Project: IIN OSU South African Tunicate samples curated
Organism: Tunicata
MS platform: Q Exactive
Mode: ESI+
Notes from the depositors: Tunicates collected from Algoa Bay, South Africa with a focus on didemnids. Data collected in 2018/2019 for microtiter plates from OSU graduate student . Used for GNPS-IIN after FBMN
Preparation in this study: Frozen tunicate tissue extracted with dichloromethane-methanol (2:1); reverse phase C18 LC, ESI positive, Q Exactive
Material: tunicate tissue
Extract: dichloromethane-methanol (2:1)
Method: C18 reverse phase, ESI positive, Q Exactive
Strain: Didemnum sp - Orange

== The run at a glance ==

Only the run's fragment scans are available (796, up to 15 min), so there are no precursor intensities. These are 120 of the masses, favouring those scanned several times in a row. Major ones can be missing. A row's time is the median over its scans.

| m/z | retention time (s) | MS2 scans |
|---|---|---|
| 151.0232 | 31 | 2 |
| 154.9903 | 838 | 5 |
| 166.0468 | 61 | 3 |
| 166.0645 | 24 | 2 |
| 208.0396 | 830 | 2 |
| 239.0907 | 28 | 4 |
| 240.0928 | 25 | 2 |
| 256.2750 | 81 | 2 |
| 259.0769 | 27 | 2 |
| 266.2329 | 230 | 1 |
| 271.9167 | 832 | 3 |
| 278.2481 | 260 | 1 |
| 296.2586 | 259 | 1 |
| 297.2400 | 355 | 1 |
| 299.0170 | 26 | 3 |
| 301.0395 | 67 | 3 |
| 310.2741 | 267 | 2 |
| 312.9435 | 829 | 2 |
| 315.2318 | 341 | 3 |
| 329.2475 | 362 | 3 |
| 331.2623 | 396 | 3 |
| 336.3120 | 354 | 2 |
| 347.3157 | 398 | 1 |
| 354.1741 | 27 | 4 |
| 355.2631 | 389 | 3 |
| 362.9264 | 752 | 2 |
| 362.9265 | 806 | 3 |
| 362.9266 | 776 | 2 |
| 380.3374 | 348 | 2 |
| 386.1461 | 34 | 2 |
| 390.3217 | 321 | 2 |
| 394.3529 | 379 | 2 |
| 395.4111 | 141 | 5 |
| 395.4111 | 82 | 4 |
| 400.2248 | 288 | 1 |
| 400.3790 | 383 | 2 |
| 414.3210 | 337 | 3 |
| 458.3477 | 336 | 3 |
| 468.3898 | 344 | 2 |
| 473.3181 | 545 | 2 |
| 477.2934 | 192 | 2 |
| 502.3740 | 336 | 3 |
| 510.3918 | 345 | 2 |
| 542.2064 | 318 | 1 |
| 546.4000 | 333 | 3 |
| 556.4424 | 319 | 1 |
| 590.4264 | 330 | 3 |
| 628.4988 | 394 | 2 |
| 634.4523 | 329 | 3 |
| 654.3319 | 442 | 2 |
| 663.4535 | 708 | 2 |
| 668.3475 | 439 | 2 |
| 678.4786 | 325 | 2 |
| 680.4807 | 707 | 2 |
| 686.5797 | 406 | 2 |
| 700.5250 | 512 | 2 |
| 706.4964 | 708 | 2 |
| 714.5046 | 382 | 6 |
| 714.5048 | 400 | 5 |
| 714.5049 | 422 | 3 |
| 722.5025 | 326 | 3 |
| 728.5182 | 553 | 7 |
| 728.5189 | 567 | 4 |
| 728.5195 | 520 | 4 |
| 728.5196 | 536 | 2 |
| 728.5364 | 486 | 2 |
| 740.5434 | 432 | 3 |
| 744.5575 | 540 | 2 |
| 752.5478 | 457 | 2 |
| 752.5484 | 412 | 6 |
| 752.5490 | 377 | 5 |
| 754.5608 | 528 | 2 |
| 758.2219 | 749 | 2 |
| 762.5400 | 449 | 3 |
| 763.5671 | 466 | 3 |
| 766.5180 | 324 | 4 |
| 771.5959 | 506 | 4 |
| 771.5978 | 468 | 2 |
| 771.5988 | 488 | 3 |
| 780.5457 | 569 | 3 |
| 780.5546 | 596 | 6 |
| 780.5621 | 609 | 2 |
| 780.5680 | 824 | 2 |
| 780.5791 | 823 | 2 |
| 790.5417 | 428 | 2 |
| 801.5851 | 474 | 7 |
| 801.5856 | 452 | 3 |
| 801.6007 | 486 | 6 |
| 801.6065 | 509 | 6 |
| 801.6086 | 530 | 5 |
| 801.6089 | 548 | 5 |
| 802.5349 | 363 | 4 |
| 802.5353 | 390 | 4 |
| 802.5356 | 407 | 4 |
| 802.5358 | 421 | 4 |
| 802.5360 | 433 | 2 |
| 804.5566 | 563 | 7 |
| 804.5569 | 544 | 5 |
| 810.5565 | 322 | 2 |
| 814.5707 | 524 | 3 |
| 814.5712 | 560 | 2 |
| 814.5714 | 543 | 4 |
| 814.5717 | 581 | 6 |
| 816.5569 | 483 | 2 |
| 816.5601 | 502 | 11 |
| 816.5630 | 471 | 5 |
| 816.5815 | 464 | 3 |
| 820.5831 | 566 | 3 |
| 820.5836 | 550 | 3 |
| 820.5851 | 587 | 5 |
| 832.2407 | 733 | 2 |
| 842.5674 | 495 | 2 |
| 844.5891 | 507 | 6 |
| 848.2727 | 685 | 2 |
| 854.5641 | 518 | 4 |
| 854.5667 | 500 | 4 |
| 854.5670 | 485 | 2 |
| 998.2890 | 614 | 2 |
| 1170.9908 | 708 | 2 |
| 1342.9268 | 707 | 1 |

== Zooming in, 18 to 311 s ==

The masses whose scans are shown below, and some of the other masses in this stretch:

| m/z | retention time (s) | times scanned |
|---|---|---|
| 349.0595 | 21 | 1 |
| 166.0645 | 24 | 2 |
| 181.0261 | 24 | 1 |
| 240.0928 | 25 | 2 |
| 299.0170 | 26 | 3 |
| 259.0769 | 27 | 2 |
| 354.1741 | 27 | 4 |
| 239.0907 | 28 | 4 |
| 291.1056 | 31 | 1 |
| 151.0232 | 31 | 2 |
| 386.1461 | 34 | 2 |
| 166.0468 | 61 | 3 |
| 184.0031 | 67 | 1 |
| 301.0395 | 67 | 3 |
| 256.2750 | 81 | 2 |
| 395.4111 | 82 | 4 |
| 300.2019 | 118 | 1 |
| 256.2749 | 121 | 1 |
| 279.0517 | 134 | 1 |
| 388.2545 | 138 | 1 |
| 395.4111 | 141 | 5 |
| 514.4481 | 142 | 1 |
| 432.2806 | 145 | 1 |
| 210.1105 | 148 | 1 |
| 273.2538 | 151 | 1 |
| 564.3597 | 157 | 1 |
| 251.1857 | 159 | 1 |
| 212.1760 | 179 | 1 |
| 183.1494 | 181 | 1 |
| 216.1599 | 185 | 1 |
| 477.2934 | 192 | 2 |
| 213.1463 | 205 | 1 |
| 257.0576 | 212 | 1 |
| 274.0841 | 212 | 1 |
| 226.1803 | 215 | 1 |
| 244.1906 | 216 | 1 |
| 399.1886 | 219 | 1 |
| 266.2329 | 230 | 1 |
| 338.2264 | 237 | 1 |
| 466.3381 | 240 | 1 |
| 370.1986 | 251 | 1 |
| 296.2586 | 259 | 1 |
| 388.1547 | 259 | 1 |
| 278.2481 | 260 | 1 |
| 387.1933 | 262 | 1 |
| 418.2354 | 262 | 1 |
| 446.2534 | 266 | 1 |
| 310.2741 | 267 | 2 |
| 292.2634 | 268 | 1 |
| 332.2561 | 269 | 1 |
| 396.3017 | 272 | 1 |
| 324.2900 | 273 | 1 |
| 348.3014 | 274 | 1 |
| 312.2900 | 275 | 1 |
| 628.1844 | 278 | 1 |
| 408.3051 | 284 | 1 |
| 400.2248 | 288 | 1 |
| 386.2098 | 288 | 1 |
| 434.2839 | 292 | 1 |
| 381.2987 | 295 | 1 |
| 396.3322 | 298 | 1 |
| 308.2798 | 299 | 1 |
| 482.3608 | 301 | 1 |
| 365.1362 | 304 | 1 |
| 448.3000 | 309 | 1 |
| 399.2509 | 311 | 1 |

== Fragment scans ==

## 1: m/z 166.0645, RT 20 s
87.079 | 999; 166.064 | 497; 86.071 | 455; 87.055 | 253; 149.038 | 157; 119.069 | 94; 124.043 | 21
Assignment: Likely formula C4H11N3O2S ([M+H]+, ion C4H12N3O2S+). Confidence 0.94.

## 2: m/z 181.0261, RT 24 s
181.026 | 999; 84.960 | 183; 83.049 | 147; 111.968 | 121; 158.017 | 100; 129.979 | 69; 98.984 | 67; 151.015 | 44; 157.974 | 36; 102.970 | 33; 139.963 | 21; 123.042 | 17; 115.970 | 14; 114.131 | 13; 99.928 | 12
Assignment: Likely inorganic or metal-containing ion. Confidence 0.65.

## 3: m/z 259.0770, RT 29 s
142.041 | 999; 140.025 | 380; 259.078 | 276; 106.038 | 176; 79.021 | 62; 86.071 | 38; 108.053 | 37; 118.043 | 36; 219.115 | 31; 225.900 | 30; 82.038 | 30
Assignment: Tentatively guanidinoethyl disulfide, NC(N)=NCCSSCCN=C(N)N or a related isomer (C6H16N6S2, [M+Na]+). Another ion of the same compound would help confirm this. Confidence 0.61.

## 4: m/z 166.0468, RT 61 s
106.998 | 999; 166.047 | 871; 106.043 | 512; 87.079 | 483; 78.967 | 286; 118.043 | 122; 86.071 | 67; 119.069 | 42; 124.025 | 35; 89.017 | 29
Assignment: Fragment formulas: 118.043 C3H8N3S+, 106.998 C3H7S2+, 86.071 C3H8N3+, 78.967 CH3S2+. Tentatively 2-[2-(methyldisulfanyl)ethyl]guanidine, CSSCCN=C(N)N (C4H11N3S2, [M+H]+). Confidence 0.67. Class: Organic disulfides.
Structure candidates for C4H11N3S2 [M+H]+, most likely first: 2-[2-(methyldisulfanyl)ethyl]guanidine, CSSCCN=C(N)N (0.67); not listed (0.33)

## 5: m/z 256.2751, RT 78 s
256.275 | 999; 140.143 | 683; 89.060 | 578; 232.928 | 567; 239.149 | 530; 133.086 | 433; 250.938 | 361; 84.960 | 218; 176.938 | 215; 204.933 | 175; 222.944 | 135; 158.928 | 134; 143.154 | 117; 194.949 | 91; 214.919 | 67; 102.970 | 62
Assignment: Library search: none. No formula scored well. Fragments with one fitting formula: 143.154 C8H19N2+, 140.143 C9H18N+.

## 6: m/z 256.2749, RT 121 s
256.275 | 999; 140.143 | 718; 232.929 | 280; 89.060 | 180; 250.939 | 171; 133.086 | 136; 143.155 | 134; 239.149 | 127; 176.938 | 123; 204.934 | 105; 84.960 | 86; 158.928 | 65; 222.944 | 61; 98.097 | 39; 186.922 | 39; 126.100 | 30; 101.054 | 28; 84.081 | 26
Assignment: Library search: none. No formula scored well. Fragments with one fitting formula: 143.155 C8H19N2+, 140.143 C9H18N+, 98.097 C6H12N+.

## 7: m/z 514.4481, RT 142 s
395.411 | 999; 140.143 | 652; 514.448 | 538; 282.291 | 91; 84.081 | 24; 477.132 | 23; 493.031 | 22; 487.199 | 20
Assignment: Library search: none. Formula candidates: C30H60NO5+, score 0.77. Fragments with one fitting formula: 140.143 C9H18N+.

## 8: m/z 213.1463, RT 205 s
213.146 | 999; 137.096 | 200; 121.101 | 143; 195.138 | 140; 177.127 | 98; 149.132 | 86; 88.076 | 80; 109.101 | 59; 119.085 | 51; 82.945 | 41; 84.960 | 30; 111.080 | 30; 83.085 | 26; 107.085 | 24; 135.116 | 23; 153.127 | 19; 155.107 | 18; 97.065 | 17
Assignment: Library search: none. No formula scored well. Fragments with one fitting formula: 155.107 C9H15O2+, 149.132 C11H17+, 135.116 C10H15+, 109.101 C8H13+.

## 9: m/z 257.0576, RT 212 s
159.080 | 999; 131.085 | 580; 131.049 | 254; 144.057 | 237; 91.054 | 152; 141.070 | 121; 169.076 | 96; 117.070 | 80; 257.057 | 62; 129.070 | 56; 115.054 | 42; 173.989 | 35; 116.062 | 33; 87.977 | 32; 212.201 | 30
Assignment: Best ion formula, uncertain: C11H14O5P+. Confidence 0.61.

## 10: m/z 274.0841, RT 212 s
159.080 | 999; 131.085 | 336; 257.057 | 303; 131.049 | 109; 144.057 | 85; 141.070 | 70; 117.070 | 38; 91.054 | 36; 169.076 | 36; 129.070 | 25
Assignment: Best ion formula, uncertain: C11H17NO5P+. Confidence 0.63.

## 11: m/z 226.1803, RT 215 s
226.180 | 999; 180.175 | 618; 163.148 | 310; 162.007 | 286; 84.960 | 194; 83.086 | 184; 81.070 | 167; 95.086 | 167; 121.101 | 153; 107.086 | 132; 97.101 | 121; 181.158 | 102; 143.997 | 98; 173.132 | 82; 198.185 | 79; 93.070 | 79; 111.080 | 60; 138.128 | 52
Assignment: Best ion formula, uncertain: C13H24NO2+. Confidence 0.80.

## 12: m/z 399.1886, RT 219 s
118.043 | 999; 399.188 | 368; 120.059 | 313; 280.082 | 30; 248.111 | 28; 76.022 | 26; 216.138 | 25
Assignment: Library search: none. Formula candidates: C18H31N4O2S2+, score 0.18.

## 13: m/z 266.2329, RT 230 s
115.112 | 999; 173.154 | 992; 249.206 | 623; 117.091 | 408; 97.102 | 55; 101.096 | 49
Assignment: Fragments: 249.206 C13H29O4+, 173.154 C10H21O2+, 117.091 C6H13O2+, 115.112 C7H15O+, 101.096 C6H13O+, 97.102 C7H13+. [M+NH4]+ of C13H28O4, probably Tri(propylene glycol) butyl ether, CCCCOCC(C)OCC(C)OCC(C)O. Confidence 0.71. Class: Organooxygen compounds.
Structure candidates for C13H28O4 [M+NH4]+, most likely first: Tri(propylene glycol) butyl ether, CCCCOCC(C)OCC(C)OCC(C)O (0.71); 3-[3-(3-butoxypropoxy)propoxy]propan-1-ol, CCCCOCCCOCCCOCCCO (0.08); not listed (0.21)

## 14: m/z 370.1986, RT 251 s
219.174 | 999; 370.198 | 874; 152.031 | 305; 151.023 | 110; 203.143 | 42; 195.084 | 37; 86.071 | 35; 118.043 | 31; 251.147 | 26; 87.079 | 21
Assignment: Best ion formula, uncertain: C20H29NNaO4+. Confidence 0.69.

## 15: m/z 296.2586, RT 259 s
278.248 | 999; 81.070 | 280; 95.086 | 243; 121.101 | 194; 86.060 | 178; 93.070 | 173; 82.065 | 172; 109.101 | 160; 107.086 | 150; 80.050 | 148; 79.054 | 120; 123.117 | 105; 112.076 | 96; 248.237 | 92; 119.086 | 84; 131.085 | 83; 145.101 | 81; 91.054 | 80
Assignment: A weak lead: SPB 18:3;O2, C18H33NO2, [M+H]+. Confidence 0.63.

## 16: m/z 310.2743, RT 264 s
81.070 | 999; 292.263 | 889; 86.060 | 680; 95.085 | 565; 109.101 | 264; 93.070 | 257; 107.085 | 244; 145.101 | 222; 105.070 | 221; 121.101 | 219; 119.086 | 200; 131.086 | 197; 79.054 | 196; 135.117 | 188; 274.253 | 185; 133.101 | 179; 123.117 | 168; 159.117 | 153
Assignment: Ion formula C19H36NO2+; adduct and structure open. Confidence 1.00.

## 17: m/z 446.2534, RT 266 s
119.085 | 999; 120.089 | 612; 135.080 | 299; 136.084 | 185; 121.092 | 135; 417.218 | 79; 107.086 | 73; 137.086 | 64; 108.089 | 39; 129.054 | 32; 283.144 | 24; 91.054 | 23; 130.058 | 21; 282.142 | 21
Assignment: Likely formula C25H32O6 ([M+NH4]+, ion C25H36NO6+). This scan alone may not settle the call. Confidence 0.76.
Structure candidates for C25H32O6 [M+NH4]+, most likely first: Cc1ccc(C2OC(C(O)CO)C3OC(c4ccc(C)c(C)c4)OC(C)C3O2)cc1C (0.11); Cc1ccc(C2OC3COC(c4ccc(C(C)C)cc4)OC3C(C(O)CO)O2)cc1C (0.07); Cc1ccc(C2OCC3OC(c4ccc(C(C)C)cc4)OC(C(O)CO)C3O2)cc1C (0.04); not listed (0.78)

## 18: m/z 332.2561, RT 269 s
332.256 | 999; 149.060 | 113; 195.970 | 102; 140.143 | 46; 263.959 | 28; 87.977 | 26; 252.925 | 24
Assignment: Ion formula C19H35NNaO2+; adduct and structure open. Another ion of the same compound would help confirm this.

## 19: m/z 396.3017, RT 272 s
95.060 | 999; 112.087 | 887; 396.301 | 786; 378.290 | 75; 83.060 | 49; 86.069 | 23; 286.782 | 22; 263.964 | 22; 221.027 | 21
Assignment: Ion formula C25H38N3O+; adduct and structure open. Confidence 1.00. Class: Fatty Acyls.

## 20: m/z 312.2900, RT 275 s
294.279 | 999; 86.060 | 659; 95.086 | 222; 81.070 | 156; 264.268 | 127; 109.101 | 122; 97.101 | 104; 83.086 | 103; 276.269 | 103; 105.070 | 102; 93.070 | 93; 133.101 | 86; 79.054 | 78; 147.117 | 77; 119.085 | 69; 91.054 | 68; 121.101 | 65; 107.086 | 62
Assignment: A weak lead: SPB 19:2;O2, C19H37NO2, [M+H]+. Confidence 0.86.

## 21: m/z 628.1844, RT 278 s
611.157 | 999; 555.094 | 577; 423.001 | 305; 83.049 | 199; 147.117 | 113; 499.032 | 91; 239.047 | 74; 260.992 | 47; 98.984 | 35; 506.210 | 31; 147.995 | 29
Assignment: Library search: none. Formula candidates: C34H31ClN3O7+, score 0.08. Mass differences fit NH3 to 611.157. Fragments with one fitting formula: 147.117 C11H15+, 83.049 C5H7O+.

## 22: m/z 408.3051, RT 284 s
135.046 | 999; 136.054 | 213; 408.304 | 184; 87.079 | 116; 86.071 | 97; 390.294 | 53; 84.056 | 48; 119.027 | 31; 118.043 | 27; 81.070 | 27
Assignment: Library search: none. Formula candidates: C23H42N3OS+, score 0.84. Top candidate: [M+H]+ of C23H41N3OS. Under C23H42N3OS+: assigned ions: 390.294 C23H40N3S+, 136.054 C3H10N3OS+, 86.071 C3H8N3+.

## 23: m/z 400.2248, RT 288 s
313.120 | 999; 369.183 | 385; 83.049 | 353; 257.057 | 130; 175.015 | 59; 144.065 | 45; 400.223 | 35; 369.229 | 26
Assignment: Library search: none. Formula candidates: C20H35NO5P+, score 0.28. Mass differences fit CH5N to 369.183. Fragments with one fitting formula: 83.049 C5H7O+.

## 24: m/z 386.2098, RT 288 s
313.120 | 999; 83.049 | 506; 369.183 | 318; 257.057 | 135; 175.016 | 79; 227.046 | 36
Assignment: Best ion formula, uncertain: C19H33NO5P+. Confidence 0.64.

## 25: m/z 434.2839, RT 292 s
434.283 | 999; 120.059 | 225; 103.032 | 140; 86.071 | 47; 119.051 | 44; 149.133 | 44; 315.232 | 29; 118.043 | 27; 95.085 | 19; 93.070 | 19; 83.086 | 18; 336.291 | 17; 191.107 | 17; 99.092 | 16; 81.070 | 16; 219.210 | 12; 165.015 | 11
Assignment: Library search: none. Formula candidates: C24H40N3O2S+, score 0.31. Fragments with one fitting formula: 149.133 C11H17+, 99.092 C5H11N2+, 95.085 C7H11+, 93.070 C7H9+, 83.086 C6H11+.

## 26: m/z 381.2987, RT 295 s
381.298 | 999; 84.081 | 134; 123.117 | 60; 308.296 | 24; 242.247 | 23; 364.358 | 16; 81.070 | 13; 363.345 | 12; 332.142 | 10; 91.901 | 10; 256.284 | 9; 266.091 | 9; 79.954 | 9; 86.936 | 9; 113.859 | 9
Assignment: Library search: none. No formula scored well. Fragments with one fitting formula: 123.117 C9H15+, 84.081 C5H10N+, 81.070 C6H9+.

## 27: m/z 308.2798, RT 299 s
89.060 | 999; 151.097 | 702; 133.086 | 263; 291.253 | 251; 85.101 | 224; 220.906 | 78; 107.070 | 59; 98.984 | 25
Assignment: Fragments: 291.253 C16H35O4+, 151.097 C6H15O4+, 107.070 C4H11O3+, 85.101 C6H13+. Tentatively 2-[2-(2-decoxyethoxy)ethoxy]ethanol, CCCCCCCCCCOCCOCCOCCO or a related isomer (C16H34O4, [M+NH4]+). Confidence 0.56. Class: Organooxygen compounds.

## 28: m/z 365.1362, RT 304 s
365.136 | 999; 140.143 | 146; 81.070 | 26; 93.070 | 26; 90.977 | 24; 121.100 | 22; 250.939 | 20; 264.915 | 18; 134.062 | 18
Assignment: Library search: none. No formula scored well. Fragments with one fitting formula: 140.143 C9H18N+, 121.100 C9H13+, 93.070 C7H9+, 81.070 C6H9+.

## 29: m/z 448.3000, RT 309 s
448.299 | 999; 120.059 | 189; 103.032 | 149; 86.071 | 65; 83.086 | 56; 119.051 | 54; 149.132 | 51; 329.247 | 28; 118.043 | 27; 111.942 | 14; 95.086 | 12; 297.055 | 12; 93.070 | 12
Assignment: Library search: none. Formula candidates: C25H42N3O2S+, score 0.28. Fragments with one fitting formula: 149.132 C11H17+, 95.086 C7H11+, 93.070 C7H9+, 83.086 C6H11+.

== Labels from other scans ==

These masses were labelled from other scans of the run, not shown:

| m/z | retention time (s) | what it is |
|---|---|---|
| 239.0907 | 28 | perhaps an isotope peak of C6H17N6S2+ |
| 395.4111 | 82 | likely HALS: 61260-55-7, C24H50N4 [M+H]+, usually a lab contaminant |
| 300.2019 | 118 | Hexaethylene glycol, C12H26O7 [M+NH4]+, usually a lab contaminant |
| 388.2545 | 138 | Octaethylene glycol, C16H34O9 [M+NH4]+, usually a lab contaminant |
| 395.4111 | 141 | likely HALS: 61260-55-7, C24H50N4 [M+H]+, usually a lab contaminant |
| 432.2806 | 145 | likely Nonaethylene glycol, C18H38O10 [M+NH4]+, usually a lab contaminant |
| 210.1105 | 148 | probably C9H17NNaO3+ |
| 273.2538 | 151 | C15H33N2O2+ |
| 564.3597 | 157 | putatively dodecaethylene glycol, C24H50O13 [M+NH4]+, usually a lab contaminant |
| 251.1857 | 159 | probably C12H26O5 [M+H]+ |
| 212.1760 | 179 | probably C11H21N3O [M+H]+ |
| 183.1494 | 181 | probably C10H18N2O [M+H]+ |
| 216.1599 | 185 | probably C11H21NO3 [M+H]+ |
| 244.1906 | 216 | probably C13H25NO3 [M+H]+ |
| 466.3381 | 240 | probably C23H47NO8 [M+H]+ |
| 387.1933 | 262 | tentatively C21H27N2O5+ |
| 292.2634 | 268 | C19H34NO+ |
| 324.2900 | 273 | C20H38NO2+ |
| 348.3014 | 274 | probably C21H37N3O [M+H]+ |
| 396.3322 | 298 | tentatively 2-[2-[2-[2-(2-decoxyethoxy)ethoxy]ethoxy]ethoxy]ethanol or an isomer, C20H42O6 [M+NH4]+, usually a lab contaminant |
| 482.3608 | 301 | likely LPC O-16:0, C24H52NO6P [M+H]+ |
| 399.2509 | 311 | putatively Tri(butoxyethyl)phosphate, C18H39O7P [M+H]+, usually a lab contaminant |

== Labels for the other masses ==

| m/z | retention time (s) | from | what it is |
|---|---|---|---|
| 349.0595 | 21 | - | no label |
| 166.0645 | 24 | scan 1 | probably C4H11N3O2S [M+H]+ |
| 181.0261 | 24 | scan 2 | probably an inorganic or metal-containing ion |
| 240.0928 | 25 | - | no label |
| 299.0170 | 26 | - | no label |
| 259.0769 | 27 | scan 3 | tentatively guanidinoethyl disulfide or an isomer, C6H16N6S2 [M+Na]+ |
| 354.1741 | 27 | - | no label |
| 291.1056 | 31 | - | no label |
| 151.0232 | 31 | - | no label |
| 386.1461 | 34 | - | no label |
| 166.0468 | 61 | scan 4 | tentatively 2-[2-(methyldisulfanyl)ethyl]guanidine, C4H11N3S2 [M+H]+ |
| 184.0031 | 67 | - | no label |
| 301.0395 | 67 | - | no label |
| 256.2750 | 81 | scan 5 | no label |
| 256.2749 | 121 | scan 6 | no label |
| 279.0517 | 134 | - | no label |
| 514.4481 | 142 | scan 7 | no label |
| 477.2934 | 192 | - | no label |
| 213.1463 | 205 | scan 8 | no label |
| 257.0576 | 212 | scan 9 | tentatively C11H14O5P+ |
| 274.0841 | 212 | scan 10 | tentatively C11H17NO5P+ |
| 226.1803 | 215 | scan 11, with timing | probably [M+H-H2O]+ of the molecule that gives 244.1906 (C13H25NO3) |
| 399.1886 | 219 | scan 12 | no label |
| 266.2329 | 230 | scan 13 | likely Tri(propylene glycol) butyl ether, C13H28O4 [M+NH4]+, usually a lab contaminant |
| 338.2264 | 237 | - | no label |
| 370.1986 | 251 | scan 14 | tentatively C20H29NNaO4+ |
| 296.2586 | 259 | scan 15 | tentatively SPB 18:3;O2, C18H33NO2 [M+H]+ |
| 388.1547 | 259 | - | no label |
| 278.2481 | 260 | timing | probably [M+H-H2O]+ of the molecule that gives 296.2586 (tentatively SPB 18:3;O2) |
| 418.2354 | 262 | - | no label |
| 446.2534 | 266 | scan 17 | probably C25H32O6 [M+NH4]+ |
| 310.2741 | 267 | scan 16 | C19H36NO2+ |
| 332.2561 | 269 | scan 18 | probably C19H35NNaO2+ |
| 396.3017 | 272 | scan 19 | C25H38N3O+ |
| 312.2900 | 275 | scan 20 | tentatively SPB 19:2;O2, C19H37NO2 [M+H]+ |
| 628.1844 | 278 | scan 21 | no label |
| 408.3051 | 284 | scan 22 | no label |
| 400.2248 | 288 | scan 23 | no label |
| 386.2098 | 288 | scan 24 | tentatively C19H33NO5P+ |
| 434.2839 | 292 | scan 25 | no label |
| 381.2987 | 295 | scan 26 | no label |
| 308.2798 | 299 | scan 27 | tentatively 2-[2-(2-decoxyethoxy)ethoxy]ethanol or an isomer, C16H34O4 [M+NH4]+, usually a lab contaminant |
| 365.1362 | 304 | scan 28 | no label |
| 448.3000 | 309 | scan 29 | no label |

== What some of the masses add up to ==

- At 216 s, 2 masses probably come from one molecule, C13H25NO3: 244.1906 [M+H]+ and 226.1803 [M+H-H2O]+.
- At 259 s, 2 masses probably come from one molecule, tentatively SPB 18:3;O2 (C18H33NO2): 296.2586 [M+H]+ and 278.2481 [M+H-H2O]+.